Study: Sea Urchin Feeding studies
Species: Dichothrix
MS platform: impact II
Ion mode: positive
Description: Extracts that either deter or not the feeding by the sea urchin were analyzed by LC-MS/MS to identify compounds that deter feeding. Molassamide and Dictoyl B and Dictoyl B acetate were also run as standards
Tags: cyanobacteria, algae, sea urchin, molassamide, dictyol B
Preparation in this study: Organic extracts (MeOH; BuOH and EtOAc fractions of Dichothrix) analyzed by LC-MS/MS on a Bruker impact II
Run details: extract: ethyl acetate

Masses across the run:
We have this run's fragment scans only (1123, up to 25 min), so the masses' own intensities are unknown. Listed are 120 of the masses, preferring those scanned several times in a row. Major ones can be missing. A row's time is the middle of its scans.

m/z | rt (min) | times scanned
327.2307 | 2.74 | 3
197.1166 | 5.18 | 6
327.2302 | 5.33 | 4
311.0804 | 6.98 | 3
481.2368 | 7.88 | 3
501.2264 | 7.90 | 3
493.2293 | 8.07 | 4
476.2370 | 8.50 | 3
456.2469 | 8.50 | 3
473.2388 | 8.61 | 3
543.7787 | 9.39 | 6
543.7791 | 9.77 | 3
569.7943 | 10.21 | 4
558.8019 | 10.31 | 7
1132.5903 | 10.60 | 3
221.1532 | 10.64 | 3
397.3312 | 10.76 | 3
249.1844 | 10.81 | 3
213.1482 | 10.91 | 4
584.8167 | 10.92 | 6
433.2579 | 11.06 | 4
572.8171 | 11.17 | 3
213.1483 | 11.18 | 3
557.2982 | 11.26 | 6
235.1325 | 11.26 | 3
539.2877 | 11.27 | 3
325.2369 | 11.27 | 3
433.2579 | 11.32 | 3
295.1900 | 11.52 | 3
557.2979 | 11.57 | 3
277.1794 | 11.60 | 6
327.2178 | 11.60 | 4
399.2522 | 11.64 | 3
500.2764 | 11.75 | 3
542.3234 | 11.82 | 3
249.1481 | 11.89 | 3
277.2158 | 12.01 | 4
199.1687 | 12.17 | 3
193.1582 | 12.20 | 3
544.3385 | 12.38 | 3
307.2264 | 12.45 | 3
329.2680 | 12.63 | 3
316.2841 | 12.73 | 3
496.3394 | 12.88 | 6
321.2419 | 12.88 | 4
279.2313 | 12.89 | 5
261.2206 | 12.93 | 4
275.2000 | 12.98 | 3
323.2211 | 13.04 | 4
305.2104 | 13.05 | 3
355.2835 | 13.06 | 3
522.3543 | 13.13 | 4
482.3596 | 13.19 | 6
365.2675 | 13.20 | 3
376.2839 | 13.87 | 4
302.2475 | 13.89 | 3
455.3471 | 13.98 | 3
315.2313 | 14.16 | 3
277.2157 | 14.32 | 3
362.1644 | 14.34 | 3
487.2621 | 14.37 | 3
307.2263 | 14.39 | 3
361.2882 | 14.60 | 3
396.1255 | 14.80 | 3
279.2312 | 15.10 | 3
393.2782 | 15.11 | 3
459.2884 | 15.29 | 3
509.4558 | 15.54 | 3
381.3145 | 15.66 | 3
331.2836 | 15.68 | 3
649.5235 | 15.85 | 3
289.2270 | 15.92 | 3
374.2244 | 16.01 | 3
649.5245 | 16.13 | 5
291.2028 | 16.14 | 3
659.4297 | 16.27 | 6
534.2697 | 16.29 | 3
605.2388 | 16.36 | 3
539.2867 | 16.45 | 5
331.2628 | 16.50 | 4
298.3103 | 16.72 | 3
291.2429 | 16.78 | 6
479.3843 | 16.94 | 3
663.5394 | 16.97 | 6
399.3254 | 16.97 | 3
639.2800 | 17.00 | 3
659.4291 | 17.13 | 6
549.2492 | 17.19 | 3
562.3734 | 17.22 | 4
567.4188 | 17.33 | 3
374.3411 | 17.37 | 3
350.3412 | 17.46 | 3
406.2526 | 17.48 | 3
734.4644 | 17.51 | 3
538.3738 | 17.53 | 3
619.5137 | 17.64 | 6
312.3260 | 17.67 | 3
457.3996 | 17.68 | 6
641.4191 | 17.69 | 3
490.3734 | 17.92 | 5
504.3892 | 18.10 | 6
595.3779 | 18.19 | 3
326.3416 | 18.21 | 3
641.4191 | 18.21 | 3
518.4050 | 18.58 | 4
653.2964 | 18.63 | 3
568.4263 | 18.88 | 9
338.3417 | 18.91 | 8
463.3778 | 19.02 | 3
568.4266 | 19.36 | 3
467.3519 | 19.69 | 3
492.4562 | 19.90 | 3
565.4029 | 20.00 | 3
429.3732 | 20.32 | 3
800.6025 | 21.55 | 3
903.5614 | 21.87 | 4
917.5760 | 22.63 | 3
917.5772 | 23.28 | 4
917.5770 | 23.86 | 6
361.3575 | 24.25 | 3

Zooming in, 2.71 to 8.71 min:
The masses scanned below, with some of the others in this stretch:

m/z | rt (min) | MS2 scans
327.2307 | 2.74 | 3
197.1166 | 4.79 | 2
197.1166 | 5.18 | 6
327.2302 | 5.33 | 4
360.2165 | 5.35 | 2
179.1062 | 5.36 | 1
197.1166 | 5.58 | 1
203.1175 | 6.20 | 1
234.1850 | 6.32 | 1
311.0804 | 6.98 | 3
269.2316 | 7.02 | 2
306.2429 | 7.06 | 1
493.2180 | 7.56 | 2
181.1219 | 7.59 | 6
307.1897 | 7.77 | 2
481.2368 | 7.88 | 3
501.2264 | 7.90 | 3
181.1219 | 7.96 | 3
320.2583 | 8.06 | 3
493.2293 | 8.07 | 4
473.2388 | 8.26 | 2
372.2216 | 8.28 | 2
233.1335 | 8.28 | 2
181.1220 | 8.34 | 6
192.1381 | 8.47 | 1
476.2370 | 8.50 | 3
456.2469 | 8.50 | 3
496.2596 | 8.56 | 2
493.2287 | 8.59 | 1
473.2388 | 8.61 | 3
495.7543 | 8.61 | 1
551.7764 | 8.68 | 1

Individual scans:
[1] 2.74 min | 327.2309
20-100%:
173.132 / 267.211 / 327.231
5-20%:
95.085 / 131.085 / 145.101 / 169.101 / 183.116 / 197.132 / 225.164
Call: Composition C22H31O2+; not identified further.
Assigned peaks:
327.231: C22H31O2+ precursor
267.211: C20H27+ (loss of C2H4O2)
225.164: C17H21+
197.132: C15H17+
183.116: C14H15+
173.132: C13H17+
169.101: C13H13+
145.101: C11H13+
131.085: C10H11+
95.085: C7H11+

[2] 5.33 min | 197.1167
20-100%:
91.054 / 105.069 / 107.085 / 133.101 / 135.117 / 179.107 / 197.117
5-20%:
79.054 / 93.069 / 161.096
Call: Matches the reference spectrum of Loliolide. Formula C11H16O3, ion [M+H]+, structure CC1(C)CC(O)CC2(C)OC(=O)C=C12. Isomers are not excluded.
Assigned peaks:
197.117: C11H17O3+ precursor
179.107: C11H15O2+ (loss of H2O)
161.096: C11H13O+ (loss of 2 H2O)
135.117: C10H15+ (loss of CH2O3)
133.101: C10H13+ (loss of CH2O2 + H2O)
107.085: C8H11+ (loss of C3H6O3)
105.069: C8H9+ (loss of C3H8O3)
93.069: C7H9+
91.054: C7H7+
79.054: C6H7+

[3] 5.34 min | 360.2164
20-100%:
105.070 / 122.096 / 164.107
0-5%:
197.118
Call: Composition C21H30NO4+; not identified further.
Assigned peaks:
197.118: C11H17O3+
164.107: C10H14NO+
122.096: C8H12N+
105.070: C8H9+

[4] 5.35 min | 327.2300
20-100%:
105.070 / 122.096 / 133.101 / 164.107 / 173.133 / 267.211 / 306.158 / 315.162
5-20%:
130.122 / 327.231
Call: Best ion formula, uncertain: C22H31O2+. A better scan would help confirm this.

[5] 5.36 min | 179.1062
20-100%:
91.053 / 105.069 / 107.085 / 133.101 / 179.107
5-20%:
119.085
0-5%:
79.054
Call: Composition C11H15O2+; not identified further.
Assigned peaks:
179.107: C11H15O2+ precursor
133.101: C10H13+ (loss of CH2O2)
119.085: C9H11+ (loss of C2H4O2)
107.085: C8H11+ (loss of C3H4O2)
105.069: C8H9+ (loss of C3H6O2)
91.053: C7H7+ (loss of C4H8O2)
79.054: C6H7+

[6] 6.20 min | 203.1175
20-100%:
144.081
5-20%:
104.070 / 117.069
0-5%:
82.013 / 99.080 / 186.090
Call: C12H15N2O+; most likely C12H14N2O as [M+H]+. No structure assigned.
Assigned peaks:
144.081: C10H10N+ (loss of C2H5NO)
117.069: C9H9+ (loss of C3H6N2O)
Possible structures for C12H14N2O [M+H]+ (probability):
0.19 N-Acetyltryptamine, CC(=O)NCCc1c[nH]c2ccccc12
0.81 not listed

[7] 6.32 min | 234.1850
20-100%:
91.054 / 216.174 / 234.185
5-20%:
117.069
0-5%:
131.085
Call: C15H24NO+; most likely C15H23NO as [M+H]+. No structure assigned.
Assigned peaks:
234.185: C15H24NO+ precursor
216.174: C15H22N+ (loss of H2O)
131.085: C10H11+
117.069: C9H9+
91.054: C7H7+

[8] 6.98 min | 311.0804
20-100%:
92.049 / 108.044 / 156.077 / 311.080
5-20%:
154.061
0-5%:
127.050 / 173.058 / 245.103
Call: Best ion formula, uncertain: C12H15N4O4S+. The call may need more than this one scan.
Assigned peaks:
311.080: C12H15N4O4S+ precursor
245.103: C12H13N4O2+ (loss of H2O2S)
156.077: C6H10N3O2+
154.061: C6H8N3O2+
127.050: C5H7N2O2+
108.044: C6H6NO+
92.049: C6H6N+
Possible structures for C12H14N4O4S [M+H]+ (probability):
0.51 Sulfadimethoxine, COc1cc(NS(=O)(=O)c2ccc(N)cc2)nc(OC)n1
0.06 Sulfadoxine, COc1ncnc(NS(=O)(=O)c2ccc(N)cc2)c1OC
0.04 sulphamoprine, COc1cc(OC)nc(NS(=O)(=O)c2ccc(N)cc2)n1
0.39 not listed

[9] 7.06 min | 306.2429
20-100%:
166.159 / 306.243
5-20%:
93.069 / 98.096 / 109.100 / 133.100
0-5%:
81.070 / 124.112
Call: Composition C19H32NO2+; not identified further.
Assigned peaks:
306.243: C19H32NO2+ precursor
166.159: C11H20N+
133.100: C10H13+
124.112: C8H14N+
109.100: C8H13+
98.096: C6H12N+
93.069: C7H9+
81.070: C6H9+

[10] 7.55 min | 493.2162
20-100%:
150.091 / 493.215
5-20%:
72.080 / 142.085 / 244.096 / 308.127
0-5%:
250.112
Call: Low-mass fragments fit 150.091 C9H12NO+, 72.080 C4H10N+. No confident formula. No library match.

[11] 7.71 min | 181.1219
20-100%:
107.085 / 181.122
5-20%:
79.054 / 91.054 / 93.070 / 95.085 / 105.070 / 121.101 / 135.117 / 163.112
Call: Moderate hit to Dihydroactinidiolide, CC1(C)CCCC2(C)OC(=O)C=C12; C11H16O2 as [M+H]+. The formula is firmer than the structure.
Assigned peaks:
181.122: C11H17O2+ precursor
163.112: C11H15O+ (loss of H2O)
135.117: C10H15+ (loss of CH2O2)
121.101: C9H13+ (loss of C2H4O2)
107.085: C8H11+ (loss of C3H6O2)
105.070: C8H9+ (loss of C3H8O2)
95.085: C7H11+ (loss of C4H6O2)
93.070: C7H9+ (loss of C4H8O2)
91.054: C7H7+ (loss of C4H10O2)
79.054: C6H7+

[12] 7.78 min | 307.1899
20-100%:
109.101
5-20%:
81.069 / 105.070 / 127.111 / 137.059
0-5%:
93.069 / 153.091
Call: Composition C18H27O4+; not identified further.
Assigned peaks:
137.059: C8H9O2+
127.111: C8H15O+
109.101: C8H13+
105.070: C8H9+
81.069: C6H9+

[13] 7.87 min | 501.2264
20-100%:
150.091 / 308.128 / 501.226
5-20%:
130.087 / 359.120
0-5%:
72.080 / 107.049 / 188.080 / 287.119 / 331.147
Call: Low-mass fragments fit 150.091 C9H12NO+, 107.049 C7H7O+, 72.080 C4H10N+. No confident formula. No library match.

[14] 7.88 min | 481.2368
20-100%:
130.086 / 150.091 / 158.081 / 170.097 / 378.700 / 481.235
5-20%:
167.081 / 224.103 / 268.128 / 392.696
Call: Low-mass fragments fit 170.097 C12H12N+, 167.081 C8H11N2O2+, 158.081 C7H12NO3+, 150.091 C9H12NO+, 130.086 C6H12NO2+. No confident formula. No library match.

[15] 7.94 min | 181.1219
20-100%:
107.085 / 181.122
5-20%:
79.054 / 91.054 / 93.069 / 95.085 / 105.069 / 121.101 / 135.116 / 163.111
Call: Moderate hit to Dihydroactinidiolide, CC1(C)CCCC2(C)OC(=O)C=C12; C11H16O2 as [M+H]+. The formula is firmer than the structure.
Assigned peaks:
181.122: C11H17O2+ precursor
163.111: C11H15O+ (loss of H2O)
135.116: C10H15+ (loss of CH2O2)
121.101: C9H13+ (loss of C2H4O2)
107.085: C8H11+ (loss of C3H6O2)
105.069: C8H9+ (loss of C3H8O2)
95.085: C7H11+ (loss of C4H6O2)
93.069: C7H9+ (loss of C4H8O2)
91.054: C7H7+ (loss of C4H10O2)
79.054: C6H7+

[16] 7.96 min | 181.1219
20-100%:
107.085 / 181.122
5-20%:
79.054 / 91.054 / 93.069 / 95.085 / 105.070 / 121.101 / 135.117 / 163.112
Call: C11H16O2, [M+H]+: Dihydroactinidiolide or an isomer (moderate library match). CC1(C)CCCC2(C)OC(=O)C=C12.
Assigned peaks:
181.122: C11H17O2+ precursor
163.112: C11H15O+ (loss of H2O)
135.117: C10H15+ (loss of CH2O2)
121.101: C9H13+ (loss of C2H4O2)
107.085: C8H11+ (loss of C3H6O2)
105.070: C8H9+ (loss of C3H8O2)
95.085: C7H11+ (loss of C4H6O2)
93.069: C7H9+ (loss of C4H8O2)
91.054: C7H7+ (loss of C4H10O2)
79.054: C6H7+

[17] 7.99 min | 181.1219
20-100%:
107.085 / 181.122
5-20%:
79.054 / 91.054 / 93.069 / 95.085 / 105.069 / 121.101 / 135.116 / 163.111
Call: C11H16O2, [M+H]+: Dihydroactinidiolide or an isomer (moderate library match). CC1(C)CCCC2(C)OC(=O)C=C12.
Assigned peaks:
181.122: C11H17O2+ precursor
163.111: C11H15O+ (loss of H2O)
135.116: C10H15+ (loss of CH2O2)
121.101: C9H13+ (loss of C2H4O2)
107.085: C8H11+ (loss of C3H6O2)
105.069: C8H9+ (loss of C3H8O2)
95.085: C7H11+ (loss of C4H6O2)
93.069: C7H9+ (loss of C4H8O2)
91.054: C7H7+ (loss of C4H10O2)
79.054: C6H7+

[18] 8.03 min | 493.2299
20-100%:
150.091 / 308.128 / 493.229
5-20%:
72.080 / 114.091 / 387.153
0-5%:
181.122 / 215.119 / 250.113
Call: Low-mass fragments fit 150.091 C9H12NO+, 72.080 C4H10N+. No confident formula. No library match.

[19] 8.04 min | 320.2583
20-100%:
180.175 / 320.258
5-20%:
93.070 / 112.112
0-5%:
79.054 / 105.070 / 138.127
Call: Composition C20H34NO2+; not identified further.
Assigned peaks:
320.258: C20H34NO2+ precursor
180.175: C12H22N+
138.127: C9H16N+
112.112: C7H14N+
105.070: C8H9+
93.070: C7H9+
79.054: C6H7+

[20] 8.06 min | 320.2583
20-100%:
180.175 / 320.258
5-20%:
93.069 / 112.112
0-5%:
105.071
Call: Composition C20H34NO2+; not identified further.
Assigned peaks:
320.258: C20H34NO2+ precursor
180.175: C12H22N+
112.112: C7H14N+
105.071: C8H9+
93.069: C7H9+

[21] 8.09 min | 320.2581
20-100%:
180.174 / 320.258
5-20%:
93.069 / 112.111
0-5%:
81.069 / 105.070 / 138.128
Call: Composition C20H34NO2+; not identified further.
Assigned peaks:
320.258: C20H34NO2+ precursor
180.174: C12H22N+
138.128: C9H16N+
112.111: C7H14N+
105.070: C8H9+
93.069: C7H9+
81.069: C6H9+

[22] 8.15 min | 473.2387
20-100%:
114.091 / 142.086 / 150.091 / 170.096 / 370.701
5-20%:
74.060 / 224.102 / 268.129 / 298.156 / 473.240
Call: Low-mass fragments fit 170.096 C12H12N+, 150.091 C9H12NO+, 142.086 C7H12NO2+, 114.091 C6H12NO+, 74.060 C3H8NO+. Tentative formulas, best first: C24H33N4O6+, score 0.20. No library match.

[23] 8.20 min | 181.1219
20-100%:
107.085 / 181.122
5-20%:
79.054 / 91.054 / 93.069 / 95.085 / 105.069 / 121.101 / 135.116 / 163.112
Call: Level 3: C11H16O2 | [M+H]+ | Dihydroactinidiolide or isomer | CC1(C)CCCC2(C)OC(=O)C=C12.
Assigned peaks:
181.122: C11H17O2+ precursor
163.112: C11H15O+ (loss of H2O)
135.116: C10H15+ (loss of CH2O2)
121.101: C9H13+ (loss of C2H4O2)
107.085: C8H11+ (loss of C3H6O2)
105.069: C8H9+ (loss of C3H8O2)
95.085: C7H11+ (loss of C4H6O2)
93.069: C7H9+ (loss of C4H8O2)
91.054: C7H7+ (loss of C4H10O2)
79.054: C6H7+

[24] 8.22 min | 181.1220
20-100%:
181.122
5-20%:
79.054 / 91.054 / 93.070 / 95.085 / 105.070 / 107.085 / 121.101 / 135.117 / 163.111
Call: Level 3: C11H16O2 | [M+H]+ | Dihydroactinidiolide or isomer | C1(=O)C=C2C(C)(C)CCCC2(C)O1.
Assigned peaks:
181.122: C11H17O2+ precursor
163.111: C11H15O+ (loss of H2O)
135.117: C10H15+ (loss of CH2O2)
121.101: C9H13+ (loss of C2H4O2)
107.085: C8H11+ (loss of C3H6O2)
105.070: C8H9+ (loss of C3H8O2)
95.085: C7H11+ (loss of C4H6O2)
93.070: C7H9+ (loss of C4H8O2)
91.054: C7H7+ (loss of C4H10O2)
79.054: C6H7+

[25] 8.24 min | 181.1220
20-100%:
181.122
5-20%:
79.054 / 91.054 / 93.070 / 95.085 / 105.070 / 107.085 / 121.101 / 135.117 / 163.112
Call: [M+H]+ of Dihydroactinidiolide (C11H16O2); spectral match. C1CCC(C)(C)C2=CC(=O)OC12C.
Assigned peaks:
181.122: C11H17O2+ precursor
163.112: C11H15O+ (loss of H2O)
135.117: C10H15+ (loss of CH2O2)
121.101: C9H13+ (loss of C2H4O2)
107.085: C8H11+ (loss of C3H6O2)
105.070: C8H9+ (loss of C3H8O2)
95.085: C7H11+ (loss of C4H6O2)
93.070: C7H9+ (loss of C4H8O2)
91.054: C7H7+ (loss of C4H10O2)
79.054: C6H7+

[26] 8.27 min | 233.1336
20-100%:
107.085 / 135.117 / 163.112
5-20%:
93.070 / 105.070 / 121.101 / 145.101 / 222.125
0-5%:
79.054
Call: Low-mass fragments fit 145.101 C11H13+, 135.117 C10H15+, 121.101 C9H13+, 107.085 C8H11+, 105.070 C8H9+, 93.070 C7H9+. Tentative formulas, best first: C15H18FO+, score 0.08. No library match.

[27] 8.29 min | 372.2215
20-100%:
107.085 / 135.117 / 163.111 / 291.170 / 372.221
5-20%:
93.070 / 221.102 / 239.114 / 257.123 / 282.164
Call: Low-mass fragments fit 163.111 C11H15O+, 135.117 C10H15+, 107.085 C8H11+, 93.070 C7H9+. Tentative formulas, best first: C15H34NO9+, score 0.48. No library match.

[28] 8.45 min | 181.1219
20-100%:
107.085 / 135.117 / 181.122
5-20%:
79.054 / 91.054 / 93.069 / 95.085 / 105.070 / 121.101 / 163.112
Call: Formula C11H16O2, ion [M+H]+. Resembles Dihydroactinidiolide (CC1(C)CCCC2(C)OC(=O)C=C12) but not peak for peak; possibly an isomer.
Assigned peaks:
181.122: C11H17O2+ precursor
163.112: C11H15O+ (loss of H2O)
135.117: C10H15+ (loss of CH2O2)
121.101: C9H13+ (loss of C2H4O2)
107.085: C8H11+ (loss of C3H6O2)
105.070: C8H9+ (loss of C3H8O2)
95.085: C7H11+ (loss of C4H6O2)
93.069: C7H9+ (loss of C4H8O2)
91.054: C7H7+ (loss of C4H10O2)
79.054: C6H7+

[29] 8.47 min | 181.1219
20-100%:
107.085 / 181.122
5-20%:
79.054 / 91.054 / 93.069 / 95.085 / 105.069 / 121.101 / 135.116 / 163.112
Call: [M+H]+ of C11H16O2. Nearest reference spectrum Dihydroactinidiolide, CC1(C)CCCC2(C)OC(=O)C=C12; the fit is partial, so an isomer is as likely.
Assigned peaks:
181.122: C11H17O2+ precursor
163.112: C11H15O+ (loss of H2O)
135.116: C10H15+ (loss of CH2O2)
121.101: C9H13+ (loss of C2H4O2)
107.085: C8H11+ (loss of C3H6O2)
105.069: C8H9+ (loss of C3H8O2)
95.085: C7H11+ (loss of C4H6O2)
93.069: C7H9+ (loss of C4H8O2)
91.054: C7H7+ (loss of C4H10O2)
79.054: C6H7+

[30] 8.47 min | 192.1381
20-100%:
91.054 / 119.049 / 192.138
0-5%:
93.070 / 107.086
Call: Composition C12H18NO+; not identified further. Likely class: Benzene and substituted derivatives.
Assigned peaks:
192.138: C12H18NO+ precursor
119.049: C8H7O+ (loss of C4H11N)
107.086: C8H11+ (loss of C4H7NO)
93.070: C7H9+ (loss of C5H9NO)
91.054: C7H7+

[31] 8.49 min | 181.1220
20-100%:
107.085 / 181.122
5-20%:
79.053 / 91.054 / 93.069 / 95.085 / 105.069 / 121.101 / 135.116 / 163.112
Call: Formula C11H16O2, ion [M+H]+. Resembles Dihydroactinidiolide (CC1(C)CCCC2(C)OC(=O)C=C12) but not peak for peak; possibly an isomer.
Assigned peaks:
181.122: C11H17O2+ precursor
163.112: C11H15O+ (loss of H2O)
135.116: C10H15+ (loss of CH2O2)
121.101: C9H13+ (loss of C2H4O2)
107.085: C8H11+ (loss of C3H6O2)
105.069: C8H9+ (loss of C3H8O2)
95.085: C7H11+ (loss of C4H6O2)
93.069: C7H9+ (loss of C4H8O2)
91.054: C7H7+ (loss of C4H10O2)
79.053: C6H7+

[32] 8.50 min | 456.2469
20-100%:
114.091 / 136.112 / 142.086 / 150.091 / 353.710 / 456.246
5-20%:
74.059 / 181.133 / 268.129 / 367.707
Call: Low-mass fragments fit 150.091 C9H12NO+, 142.086 C7H12NO2+, 136.112 C9H14N+, 114.091 C6H12NO+, 74.059 C3H8NO+. No confident formula. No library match.

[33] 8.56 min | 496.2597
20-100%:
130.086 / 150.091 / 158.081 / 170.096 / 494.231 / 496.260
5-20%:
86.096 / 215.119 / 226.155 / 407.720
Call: Low-mass fragments fit 170.096 C12H12N+, 158.081 C7H12NO3+, 150.091 C9H12NO+, 130.086 C6H12NO2+, 86.096 C5H12N+. No confident formula. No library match.

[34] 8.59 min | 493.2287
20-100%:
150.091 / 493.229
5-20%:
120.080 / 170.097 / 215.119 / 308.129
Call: Low-mass fragments fit 150.091 C9H12NO+, 120.080 C8H10N+. No confident formula. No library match.

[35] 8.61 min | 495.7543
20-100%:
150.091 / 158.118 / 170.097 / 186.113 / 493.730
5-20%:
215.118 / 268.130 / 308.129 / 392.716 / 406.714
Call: Low-mass fragments fit 150.091 C9H12NO+. No confident formula. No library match.

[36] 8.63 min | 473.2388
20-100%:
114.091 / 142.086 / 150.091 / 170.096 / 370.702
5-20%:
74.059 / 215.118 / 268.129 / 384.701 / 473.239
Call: Low-mass fragments fit 170.096 C12H12N+, 150.091 C9H12NO+, 142.086 C7H12NO2+, 114.091 C6H12NO+, 74.059 C3H8NO+. No confident formula. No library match.

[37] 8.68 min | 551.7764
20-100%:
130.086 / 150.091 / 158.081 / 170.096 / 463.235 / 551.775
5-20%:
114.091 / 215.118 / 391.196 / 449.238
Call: Low-mass fragments fit 170.096 C12H12N+, 158.081 C7H12NO3+, 150.091 C9H12NO+, 130.086 C6H12NO2+, 114.091 C6H12NO+. No confident formula. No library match.

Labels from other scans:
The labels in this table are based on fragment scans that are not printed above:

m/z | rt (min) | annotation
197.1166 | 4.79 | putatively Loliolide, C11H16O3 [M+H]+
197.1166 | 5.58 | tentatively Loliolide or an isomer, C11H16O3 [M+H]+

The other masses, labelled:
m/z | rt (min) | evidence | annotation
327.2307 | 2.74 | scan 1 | C22H31O2+
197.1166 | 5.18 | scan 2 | putatively Loliolide, C11H16O3 [M+H]+
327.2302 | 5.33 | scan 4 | tentatively C22H31O2+
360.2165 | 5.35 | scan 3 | C21H30NO4+
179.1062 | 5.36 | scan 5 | C11H15O2+
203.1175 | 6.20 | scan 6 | probably C12H14N2O [M+H]+
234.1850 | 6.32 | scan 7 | probably C15H23NO [M+H]+
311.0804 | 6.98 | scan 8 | tentatively C12H15N4O4S+
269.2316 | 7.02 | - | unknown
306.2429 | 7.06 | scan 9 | C19H32NO2+
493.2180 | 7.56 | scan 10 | unknown
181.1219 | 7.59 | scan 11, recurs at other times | tentatively Dihydroactinidiolide or an isomer, C11H16O2 [M+H]+ (perhaps background, or a peak's tail)
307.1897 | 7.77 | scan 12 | C18H27O4+
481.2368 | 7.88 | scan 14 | unknown
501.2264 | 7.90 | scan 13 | unknown
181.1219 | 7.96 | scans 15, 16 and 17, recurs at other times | tentatively Dihydroactinidiolide or an isomer, C11H16O2 [M+H]+ (perhaps background, or a peak's tail)
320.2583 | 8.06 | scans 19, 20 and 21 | C20H34NO2+
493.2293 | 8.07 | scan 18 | unknown
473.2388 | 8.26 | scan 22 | unknown
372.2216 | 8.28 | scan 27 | unknown
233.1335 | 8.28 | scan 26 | unknown
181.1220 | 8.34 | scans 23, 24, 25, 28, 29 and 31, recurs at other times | putatively Dihydroactinidiolide, C11H16O2 [M+H]+ (perhaps background, or a peak's tail)
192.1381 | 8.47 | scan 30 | C12H18NO+
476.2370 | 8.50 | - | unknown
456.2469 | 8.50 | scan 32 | unknown
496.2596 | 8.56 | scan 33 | unknown
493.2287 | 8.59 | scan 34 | unknown
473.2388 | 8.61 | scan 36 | unknown
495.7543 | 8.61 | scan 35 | unknown
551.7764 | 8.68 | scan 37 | unknown